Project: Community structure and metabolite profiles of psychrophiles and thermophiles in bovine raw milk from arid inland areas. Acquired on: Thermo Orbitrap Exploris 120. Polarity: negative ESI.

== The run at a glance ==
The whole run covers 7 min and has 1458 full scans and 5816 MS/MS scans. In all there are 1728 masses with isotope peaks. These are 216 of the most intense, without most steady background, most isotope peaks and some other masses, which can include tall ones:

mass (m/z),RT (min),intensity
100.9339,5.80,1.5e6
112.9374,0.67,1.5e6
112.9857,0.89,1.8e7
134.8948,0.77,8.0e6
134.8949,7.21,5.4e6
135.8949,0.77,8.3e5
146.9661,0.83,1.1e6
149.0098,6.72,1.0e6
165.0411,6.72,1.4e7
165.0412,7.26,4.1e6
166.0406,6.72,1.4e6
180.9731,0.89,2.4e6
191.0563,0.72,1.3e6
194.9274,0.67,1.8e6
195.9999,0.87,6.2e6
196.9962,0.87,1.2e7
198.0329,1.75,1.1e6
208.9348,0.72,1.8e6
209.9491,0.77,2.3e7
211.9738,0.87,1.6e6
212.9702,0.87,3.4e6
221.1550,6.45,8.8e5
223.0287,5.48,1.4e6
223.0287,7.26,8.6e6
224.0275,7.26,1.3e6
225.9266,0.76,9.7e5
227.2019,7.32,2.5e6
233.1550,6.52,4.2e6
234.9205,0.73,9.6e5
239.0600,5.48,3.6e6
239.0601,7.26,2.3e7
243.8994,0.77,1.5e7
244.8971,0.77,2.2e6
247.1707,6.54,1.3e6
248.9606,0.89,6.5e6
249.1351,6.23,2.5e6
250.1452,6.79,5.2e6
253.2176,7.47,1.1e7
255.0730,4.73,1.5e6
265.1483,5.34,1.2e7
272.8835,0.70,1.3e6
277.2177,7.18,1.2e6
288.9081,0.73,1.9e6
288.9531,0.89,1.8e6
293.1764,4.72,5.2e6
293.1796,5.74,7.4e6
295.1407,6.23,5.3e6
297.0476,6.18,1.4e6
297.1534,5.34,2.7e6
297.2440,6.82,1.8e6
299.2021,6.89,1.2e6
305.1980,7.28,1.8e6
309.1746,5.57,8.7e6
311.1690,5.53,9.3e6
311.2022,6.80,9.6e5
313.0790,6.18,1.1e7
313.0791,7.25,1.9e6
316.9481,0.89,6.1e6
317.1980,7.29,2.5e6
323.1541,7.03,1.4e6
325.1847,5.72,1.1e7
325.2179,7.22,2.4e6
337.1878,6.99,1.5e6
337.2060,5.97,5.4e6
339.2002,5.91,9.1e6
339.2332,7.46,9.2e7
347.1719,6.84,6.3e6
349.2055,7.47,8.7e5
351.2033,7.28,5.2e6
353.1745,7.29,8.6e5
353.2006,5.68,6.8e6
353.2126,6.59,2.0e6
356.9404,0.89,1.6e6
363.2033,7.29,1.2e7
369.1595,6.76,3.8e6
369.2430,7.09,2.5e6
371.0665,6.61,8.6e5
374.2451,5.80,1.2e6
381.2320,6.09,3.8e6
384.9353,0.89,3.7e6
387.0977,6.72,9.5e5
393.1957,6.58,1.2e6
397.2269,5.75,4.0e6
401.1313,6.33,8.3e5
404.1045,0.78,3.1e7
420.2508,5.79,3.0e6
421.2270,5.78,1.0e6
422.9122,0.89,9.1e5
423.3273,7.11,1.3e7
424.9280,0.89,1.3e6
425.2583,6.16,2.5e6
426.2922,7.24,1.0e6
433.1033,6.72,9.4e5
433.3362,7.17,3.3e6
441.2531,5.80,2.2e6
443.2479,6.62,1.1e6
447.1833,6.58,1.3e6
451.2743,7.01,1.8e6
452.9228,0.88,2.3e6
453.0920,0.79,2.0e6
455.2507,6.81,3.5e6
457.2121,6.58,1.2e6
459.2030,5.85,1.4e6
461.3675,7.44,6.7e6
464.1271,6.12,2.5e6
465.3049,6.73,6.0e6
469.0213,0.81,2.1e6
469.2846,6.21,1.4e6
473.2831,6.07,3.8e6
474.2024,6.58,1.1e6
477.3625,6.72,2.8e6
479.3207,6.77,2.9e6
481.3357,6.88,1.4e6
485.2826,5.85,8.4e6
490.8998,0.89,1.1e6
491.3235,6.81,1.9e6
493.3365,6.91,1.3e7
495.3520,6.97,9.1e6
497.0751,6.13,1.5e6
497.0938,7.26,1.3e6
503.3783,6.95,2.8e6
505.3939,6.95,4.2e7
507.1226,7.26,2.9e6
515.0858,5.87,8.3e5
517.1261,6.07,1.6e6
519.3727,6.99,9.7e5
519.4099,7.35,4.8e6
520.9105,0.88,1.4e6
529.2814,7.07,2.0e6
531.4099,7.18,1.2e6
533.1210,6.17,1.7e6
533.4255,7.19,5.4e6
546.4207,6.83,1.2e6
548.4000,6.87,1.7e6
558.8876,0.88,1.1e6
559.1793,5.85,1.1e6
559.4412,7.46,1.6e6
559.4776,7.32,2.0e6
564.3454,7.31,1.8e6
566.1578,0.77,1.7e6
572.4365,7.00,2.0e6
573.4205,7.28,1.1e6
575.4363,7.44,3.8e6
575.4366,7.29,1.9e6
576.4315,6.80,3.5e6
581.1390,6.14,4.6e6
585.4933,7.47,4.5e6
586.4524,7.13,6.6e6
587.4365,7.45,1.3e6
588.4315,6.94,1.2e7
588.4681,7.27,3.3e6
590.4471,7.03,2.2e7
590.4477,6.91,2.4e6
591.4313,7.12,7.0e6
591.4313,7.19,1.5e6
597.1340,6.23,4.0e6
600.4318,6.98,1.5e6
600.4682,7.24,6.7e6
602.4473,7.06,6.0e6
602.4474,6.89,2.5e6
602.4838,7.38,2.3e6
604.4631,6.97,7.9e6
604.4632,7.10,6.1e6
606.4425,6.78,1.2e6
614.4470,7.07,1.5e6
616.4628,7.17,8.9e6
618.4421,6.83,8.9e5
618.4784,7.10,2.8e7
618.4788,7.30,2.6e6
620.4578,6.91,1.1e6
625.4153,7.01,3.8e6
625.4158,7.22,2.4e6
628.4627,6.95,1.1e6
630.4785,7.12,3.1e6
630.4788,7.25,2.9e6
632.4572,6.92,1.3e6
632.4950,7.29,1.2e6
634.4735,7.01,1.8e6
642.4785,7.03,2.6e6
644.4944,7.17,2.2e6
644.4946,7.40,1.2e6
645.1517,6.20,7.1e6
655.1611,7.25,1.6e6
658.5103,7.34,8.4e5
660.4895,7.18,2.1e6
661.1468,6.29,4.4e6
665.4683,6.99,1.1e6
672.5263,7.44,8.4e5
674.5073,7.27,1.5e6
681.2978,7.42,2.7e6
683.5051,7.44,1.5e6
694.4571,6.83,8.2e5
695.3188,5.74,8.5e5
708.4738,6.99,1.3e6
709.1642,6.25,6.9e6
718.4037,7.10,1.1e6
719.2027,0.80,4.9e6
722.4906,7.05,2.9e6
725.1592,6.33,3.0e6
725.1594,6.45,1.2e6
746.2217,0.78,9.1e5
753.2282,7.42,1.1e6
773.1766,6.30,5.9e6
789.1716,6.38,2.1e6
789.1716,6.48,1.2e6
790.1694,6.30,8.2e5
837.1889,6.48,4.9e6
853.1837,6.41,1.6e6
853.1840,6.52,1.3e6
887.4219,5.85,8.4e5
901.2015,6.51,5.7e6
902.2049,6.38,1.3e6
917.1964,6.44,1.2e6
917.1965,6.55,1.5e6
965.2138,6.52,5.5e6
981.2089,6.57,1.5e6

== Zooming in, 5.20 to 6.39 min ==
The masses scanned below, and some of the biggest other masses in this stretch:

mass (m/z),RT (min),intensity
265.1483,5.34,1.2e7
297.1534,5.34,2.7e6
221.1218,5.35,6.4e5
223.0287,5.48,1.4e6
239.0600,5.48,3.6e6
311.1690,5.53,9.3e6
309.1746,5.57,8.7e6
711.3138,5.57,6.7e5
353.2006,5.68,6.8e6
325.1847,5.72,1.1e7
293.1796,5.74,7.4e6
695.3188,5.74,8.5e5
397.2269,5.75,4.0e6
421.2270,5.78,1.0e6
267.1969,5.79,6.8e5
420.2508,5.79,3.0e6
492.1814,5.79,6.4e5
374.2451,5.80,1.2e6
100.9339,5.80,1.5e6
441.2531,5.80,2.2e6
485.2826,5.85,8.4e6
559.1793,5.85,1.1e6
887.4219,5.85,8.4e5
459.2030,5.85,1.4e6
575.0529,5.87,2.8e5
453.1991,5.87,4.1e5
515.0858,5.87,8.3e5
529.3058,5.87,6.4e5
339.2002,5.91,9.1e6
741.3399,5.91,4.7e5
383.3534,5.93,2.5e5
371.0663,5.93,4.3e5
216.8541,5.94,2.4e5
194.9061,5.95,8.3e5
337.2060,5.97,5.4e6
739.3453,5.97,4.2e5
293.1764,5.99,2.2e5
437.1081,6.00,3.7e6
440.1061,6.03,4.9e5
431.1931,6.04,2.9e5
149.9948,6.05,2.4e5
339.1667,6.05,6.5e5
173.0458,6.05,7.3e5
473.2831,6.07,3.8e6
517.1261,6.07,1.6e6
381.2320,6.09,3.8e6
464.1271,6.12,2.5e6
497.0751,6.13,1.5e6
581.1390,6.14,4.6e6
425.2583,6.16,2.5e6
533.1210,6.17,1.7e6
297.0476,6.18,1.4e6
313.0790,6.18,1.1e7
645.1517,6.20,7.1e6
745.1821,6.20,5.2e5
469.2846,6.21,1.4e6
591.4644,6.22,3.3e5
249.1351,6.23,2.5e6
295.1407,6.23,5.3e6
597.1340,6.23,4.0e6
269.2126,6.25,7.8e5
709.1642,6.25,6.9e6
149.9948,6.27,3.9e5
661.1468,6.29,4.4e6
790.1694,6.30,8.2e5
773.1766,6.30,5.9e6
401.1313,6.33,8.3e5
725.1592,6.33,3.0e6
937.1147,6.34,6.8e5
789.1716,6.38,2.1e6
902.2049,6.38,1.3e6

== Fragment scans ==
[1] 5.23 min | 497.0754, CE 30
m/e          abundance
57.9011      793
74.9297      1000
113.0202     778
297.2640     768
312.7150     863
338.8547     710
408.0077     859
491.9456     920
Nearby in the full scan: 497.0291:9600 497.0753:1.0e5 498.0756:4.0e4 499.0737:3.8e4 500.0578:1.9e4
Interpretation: Likely inorganic or metal-containing ion.

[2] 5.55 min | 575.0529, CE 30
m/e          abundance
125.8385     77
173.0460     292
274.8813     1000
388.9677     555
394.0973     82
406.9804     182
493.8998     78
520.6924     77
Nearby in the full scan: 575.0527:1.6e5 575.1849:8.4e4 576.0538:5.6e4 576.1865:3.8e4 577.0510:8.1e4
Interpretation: Likely inorganic or metal-containing ion.

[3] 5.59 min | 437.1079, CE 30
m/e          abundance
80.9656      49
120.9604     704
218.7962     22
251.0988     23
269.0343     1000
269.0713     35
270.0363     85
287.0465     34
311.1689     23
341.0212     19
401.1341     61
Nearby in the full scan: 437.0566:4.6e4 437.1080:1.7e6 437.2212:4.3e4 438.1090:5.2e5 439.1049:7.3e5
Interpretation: No confident match or formula.

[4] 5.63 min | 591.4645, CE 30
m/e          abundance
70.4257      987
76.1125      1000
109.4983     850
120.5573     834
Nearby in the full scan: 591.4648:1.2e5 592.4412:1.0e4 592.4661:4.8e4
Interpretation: The ion is C36H63O6-. This scan alone may not settle the call. Some main peaks are unassigned, so the spectrum may be mixed.

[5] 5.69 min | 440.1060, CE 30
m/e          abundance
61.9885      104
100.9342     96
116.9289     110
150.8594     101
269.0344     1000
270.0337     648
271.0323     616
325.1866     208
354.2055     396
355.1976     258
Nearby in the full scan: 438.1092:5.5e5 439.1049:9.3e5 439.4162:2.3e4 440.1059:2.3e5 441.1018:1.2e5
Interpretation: Candidate ion formulas, none certain: C19H23ClN3O5S-, score 0.08.

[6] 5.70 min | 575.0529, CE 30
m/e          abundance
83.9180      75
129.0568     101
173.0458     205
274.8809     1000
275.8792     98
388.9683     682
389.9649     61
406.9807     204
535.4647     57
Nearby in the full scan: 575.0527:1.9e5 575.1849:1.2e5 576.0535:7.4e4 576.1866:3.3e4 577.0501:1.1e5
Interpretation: Likely inorganic or metal-containing ion.

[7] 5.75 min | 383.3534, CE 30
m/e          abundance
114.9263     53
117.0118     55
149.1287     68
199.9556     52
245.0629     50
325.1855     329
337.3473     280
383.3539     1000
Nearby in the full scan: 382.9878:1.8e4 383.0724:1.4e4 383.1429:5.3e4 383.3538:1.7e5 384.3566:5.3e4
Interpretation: Tentative composition C24H47O3-.

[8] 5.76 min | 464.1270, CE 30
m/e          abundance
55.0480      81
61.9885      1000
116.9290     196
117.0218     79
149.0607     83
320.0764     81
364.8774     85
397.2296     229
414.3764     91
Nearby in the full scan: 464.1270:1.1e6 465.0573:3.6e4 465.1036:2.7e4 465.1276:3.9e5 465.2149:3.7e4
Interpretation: Candidate ion formulas, none certain: C14H26NO16-, score 0.24.

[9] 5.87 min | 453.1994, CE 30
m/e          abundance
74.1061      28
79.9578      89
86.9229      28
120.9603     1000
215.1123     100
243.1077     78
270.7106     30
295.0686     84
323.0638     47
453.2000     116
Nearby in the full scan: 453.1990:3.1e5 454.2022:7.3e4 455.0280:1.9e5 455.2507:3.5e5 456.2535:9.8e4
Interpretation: Candidate ion formulas, none certain: C20H37O7S2-, score 0.11.

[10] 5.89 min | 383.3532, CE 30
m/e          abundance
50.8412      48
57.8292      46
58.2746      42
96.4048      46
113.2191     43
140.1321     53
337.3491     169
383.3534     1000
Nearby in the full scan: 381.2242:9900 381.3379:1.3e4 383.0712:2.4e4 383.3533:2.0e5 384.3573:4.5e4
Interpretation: The ion is C24H47O3-. This scan alone may not settle the call.

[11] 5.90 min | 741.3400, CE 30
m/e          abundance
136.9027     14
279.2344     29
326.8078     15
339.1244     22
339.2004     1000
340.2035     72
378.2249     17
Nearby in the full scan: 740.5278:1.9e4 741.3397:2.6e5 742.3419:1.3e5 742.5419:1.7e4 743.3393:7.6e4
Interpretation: No confident match or formula.

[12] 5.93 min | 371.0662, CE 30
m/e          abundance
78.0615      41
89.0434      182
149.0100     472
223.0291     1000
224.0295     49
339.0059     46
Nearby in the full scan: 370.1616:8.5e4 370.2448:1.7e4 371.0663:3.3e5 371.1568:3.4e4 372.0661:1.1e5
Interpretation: Candidate ion formulas, none certain: C12H19O11S-, score 0.13.

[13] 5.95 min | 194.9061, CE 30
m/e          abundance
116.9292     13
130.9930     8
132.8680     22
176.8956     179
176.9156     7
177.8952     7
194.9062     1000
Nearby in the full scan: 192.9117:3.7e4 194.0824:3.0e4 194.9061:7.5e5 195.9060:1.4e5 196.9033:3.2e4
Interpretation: Likely inorganic or metal-containing ion.

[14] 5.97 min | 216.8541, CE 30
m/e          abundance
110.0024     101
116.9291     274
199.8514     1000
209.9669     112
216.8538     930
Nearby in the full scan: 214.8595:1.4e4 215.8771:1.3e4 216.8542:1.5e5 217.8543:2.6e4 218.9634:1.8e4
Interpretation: Likely inorganic or metal-containing ion.

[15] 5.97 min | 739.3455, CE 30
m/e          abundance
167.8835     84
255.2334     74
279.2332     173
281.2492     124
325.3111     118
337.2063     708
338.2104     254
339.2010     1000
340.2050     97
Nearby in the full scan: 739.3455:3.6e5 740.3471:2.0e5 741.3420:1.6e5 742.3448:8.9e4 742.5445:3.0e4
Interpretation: Candidate ion formulas, none certain: C39H51N2O12-, score 0.16.

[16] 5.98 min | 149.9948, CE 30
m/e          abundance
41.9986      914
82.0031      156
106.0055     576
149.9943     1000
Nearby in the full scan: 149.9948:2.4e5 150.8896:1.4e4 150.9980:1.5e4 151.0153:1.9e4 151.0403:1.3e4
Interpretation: Tentative composition C5N3O3-.

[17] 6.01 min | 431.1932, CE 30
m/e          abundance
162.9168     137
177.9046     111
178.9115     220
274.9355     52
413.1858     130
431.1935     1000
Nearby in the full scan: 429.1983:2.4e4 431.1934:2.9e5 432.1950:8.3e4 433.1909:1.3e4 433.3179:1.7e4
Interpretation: Tentative composition C20H31O10-. This scan alone may not settle the call.

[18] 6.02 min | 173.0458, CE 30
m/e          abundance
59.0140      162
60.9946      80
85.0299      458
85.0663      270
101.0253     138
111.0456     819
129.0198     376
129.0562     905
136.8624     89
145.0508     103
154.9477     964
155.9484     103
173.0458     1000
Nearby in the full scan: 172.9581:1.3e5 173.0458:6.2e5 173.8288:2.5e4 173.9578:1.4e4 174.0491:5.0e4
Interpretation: Ion C7H9O5-, likely [M-H]- of C7H10O5; structure open.
Chance of each structure for C7H10O5 [M-H]-:
- 2-Oxoheptanedioic acid, O=C(O)CCCCC(=O)C(=O)O, p=30%
- C=C(C(=O)O)C(O)CCC(=O)O (in silico), p=5%
- 2-(2-oxoethyl)pentanedioic acid, O=CCC(CCC(=O)O)C(=O)O, p=4%
- O=C(O)CCC1OC(=O)CC1O (in silico), p=3%
- other, p=58%
Fragment ions:
- 59.0140 C2H3O2-
- 85.0299 C4H5O2- loss of C3H4O3
- 85.0663 C5H9O- loss of C2O4
- 101.0253 C4H5O3- loss of C3H4O2
- 111.0456 C6H7O2- loss of CH2O3
- 129.0198 C5H5O4- loss of C2H4O
- 129.0562 C6H9O3- loss of CO2
- 145.0508 C6H9O4- loss of CO
- 173.0458 C7H9O5- (precursor)

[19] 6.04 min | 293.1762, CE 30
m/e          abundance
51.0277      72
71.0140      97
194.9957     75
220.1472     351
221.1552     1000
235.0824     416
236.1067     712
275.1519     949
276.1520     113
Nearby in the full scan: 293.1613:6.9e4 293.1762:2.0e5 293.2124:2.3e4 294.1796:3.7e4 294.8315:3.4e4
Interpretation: Ion C17H25O4-, likely [M-H]- of C17H26O4; structure open. Likely class: Prenol lipids.
Chance of each structure for C17H26O4 [M-H]-:
- 6-Gingerol, CCCCCC(O)CC(=O)CCc1ccc(O)c(OC)c1, p=13%
- other, p=87%
Fragment ions:
- 71.0140 C3H3O2-
- 220.1472 C14H20O2-•
- 221.1552 C14H21O2- loss of C3H4O2
- 236.1067 C13H16O4-•

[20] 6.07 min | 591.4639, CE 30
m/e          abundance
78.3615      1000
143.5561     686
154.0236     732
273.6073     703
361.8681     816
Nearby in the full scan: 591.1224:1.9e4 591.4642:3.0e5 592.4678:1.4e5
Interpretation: Tentative composition C36H63O6-. This scan alone may not settle the call. Some main peaks are unassigned, so the spectrum may be mixed.

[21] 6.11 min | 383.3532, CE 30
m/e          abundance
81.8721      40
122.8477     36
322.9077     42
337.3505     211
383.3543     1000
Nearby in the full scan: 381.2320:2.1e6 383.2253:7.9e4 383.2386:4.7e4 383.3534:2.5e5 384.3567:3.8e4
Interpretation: Tentative composition C24H47O3-.

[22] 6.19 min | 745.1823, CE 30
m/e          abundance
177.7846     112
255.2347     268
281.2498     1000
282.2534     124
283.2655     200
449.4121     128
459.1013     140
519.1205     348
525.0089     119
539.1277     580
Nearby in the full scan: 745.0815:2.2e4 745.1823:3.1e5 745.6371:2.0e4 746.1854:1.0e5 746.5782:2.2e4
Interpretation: Candidate ion formulas, none certain: C26H37N2O23-, score 0.14.

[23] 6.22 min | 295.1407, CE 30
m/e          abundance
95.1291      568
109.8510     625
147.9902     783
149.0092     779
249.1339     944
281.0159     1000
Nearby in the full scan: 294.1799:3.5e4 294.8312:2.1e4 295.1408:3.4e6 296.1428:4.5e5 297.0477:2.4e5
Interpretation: Tentative composition C12H23O8-. Some main peaks are unassigned, so the spectrum may be mixed.

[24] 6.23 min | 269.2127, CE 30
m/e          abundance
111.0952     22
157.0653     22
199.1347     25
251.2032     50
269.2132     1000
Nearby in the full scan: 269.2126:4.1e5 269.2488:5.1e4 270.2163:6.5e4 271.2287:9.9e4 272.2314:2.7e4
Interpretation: The ion is C16H29O3-.
Chance of each structure for C16H30O3 [M-H]-:
- 10-keto palmitic acid, CCCCCCC(=O)CCCCCCCCC(=O)O, p=17%
- 11-Oxohexadecanoic acid, CCCCCC(=O)CCCCCCCCCC(=O)O, p=6%
- 9-Oxohexadecanoic acid, CCCCCCCC(=O)CCCCCCCC(=O)O, p=4%
- other, p=73%
Fragment ions:
- 199.1347 C11H19O3- loss of C5H10
- 251.2032 C16H27O2- loss of H2O
- 269.2132 C16H29O3- (precursor)

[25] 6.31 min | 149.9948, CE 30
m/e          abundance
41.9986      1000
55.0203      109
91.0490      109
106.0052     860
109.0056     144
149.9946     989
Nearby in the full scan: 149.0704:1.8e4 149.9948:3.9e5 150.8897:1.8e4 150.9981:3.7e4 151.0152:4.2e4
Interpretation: Ion C5N3O3-, likely [M-H]- of C5HN3O3; structure open.

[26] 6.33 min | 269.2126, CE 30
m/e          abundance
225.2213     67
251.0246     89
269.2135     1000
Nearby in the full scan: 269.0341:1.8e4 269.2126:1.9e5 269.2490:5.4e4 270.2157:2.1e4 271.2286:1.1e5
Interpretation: The ion is C16H29O3-. This scan alone may not settle the call.

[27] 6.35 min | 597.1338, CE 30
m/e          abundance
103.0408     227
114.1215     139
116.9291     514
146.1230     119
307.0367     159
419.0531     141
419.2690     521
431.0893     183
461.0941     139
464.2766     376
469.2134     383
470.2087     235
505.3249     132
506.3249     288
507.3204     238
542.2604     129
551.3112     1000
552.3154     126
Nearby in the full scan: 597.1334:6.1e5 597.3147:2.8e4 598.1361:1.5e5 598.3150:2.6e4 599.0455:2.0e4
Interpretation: Tentative composition C34H26ClO8-. This ion alone may not settle the call. Some main peaks are unassigned, so the spectrum may be mixed.

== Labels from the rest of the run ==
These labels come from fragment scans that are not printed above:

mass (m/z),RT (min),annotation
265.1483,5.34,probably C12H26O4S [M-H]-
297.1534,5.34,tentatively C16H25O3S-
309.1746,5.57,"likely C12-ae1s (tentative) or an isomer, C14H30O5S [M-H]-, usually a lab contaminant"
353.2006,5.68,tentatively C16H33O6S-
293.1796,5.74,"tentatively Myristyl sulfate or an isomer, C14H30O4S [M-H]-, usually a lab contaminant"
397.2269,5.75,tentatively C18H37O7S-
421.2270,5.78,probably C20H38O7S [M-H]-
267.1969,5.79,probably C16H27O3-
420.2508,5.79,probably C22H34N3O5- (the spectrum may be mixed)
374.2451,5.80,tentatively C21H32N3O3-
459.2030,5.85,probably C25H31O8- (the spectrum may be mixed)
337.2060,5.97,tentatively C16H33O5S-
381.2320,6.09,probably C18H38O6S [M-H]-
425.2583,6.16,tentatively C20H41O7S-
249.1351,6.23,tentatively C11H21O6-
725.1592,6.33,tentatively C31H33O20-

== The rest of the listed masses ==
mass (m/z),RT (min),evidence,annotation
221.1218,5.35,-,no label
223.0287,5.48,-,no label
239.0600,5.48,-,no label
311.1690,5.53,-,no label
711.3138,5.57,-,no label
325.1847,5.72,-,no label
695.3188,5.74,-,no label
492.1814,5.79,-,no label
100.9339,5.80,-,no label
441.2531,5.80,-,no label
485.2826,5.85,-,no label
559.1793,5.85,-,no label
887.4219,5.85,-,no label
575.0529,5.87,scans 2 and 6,probably an inorganic or metal-containing ion
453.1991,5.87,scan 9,no label
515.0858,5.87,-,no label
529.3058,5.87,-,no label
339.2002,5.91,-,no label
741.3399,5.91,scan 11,no label
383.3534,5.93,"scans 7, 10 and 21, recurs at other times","tentatively C24H47O3- (perhaps background, or a peak's tail)"
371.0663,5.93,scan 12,no label
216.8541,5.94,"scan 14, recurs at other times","probably an inorganic or metal-containing ion (perhaps background, or a peak's tail)"
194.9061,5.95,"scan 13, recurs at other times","probably an inorganic or metal-containing ion (perhaps background, or a peak's tail)"
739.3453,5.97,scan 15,no label
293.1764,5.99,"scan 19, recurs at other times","probably C17H26O4 [M-H]- (perhaps background, or a peak's tail)"
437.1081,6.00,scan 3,no label
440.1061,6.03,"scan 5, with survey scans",probably an isotope peak of 437.1081
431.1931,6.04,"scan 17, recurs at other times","tentatively C20H31O10- (perhaps background, or a peak's tail)"
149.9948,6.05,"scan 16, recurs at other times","tentatively C5N3O3- (perhaps background, or a peak's tail)"
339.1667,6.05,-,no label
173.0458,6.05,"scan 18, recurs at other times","probably C7H10O5 [M-H]- (perhaps background, or a peak's tail)"
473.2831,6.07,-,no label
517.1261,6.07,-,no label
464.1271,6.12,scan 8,no label
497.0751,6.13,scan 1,probably an inorganic or metal-containing ion
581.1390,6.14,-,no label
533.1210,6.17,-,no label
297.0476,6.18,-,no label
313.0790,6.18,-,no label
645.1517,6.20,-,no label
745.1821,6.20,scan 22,no label
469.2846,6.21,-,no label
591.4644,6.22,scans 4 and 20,probably C36H63O6- (the spectrum may be mixed)
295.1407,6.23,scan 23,tentatively C12H23O8- (the spectrum may be mixed)
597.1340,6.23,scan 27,tentatively C34H26ClO8- (the spectrum may be mixed)
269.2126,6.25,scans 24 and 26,C16H29O3-
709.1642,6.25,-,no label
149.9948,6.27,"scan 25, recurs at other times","probably C5HN3O3 [M-H]- (perhaps background, or a peak's tail)"
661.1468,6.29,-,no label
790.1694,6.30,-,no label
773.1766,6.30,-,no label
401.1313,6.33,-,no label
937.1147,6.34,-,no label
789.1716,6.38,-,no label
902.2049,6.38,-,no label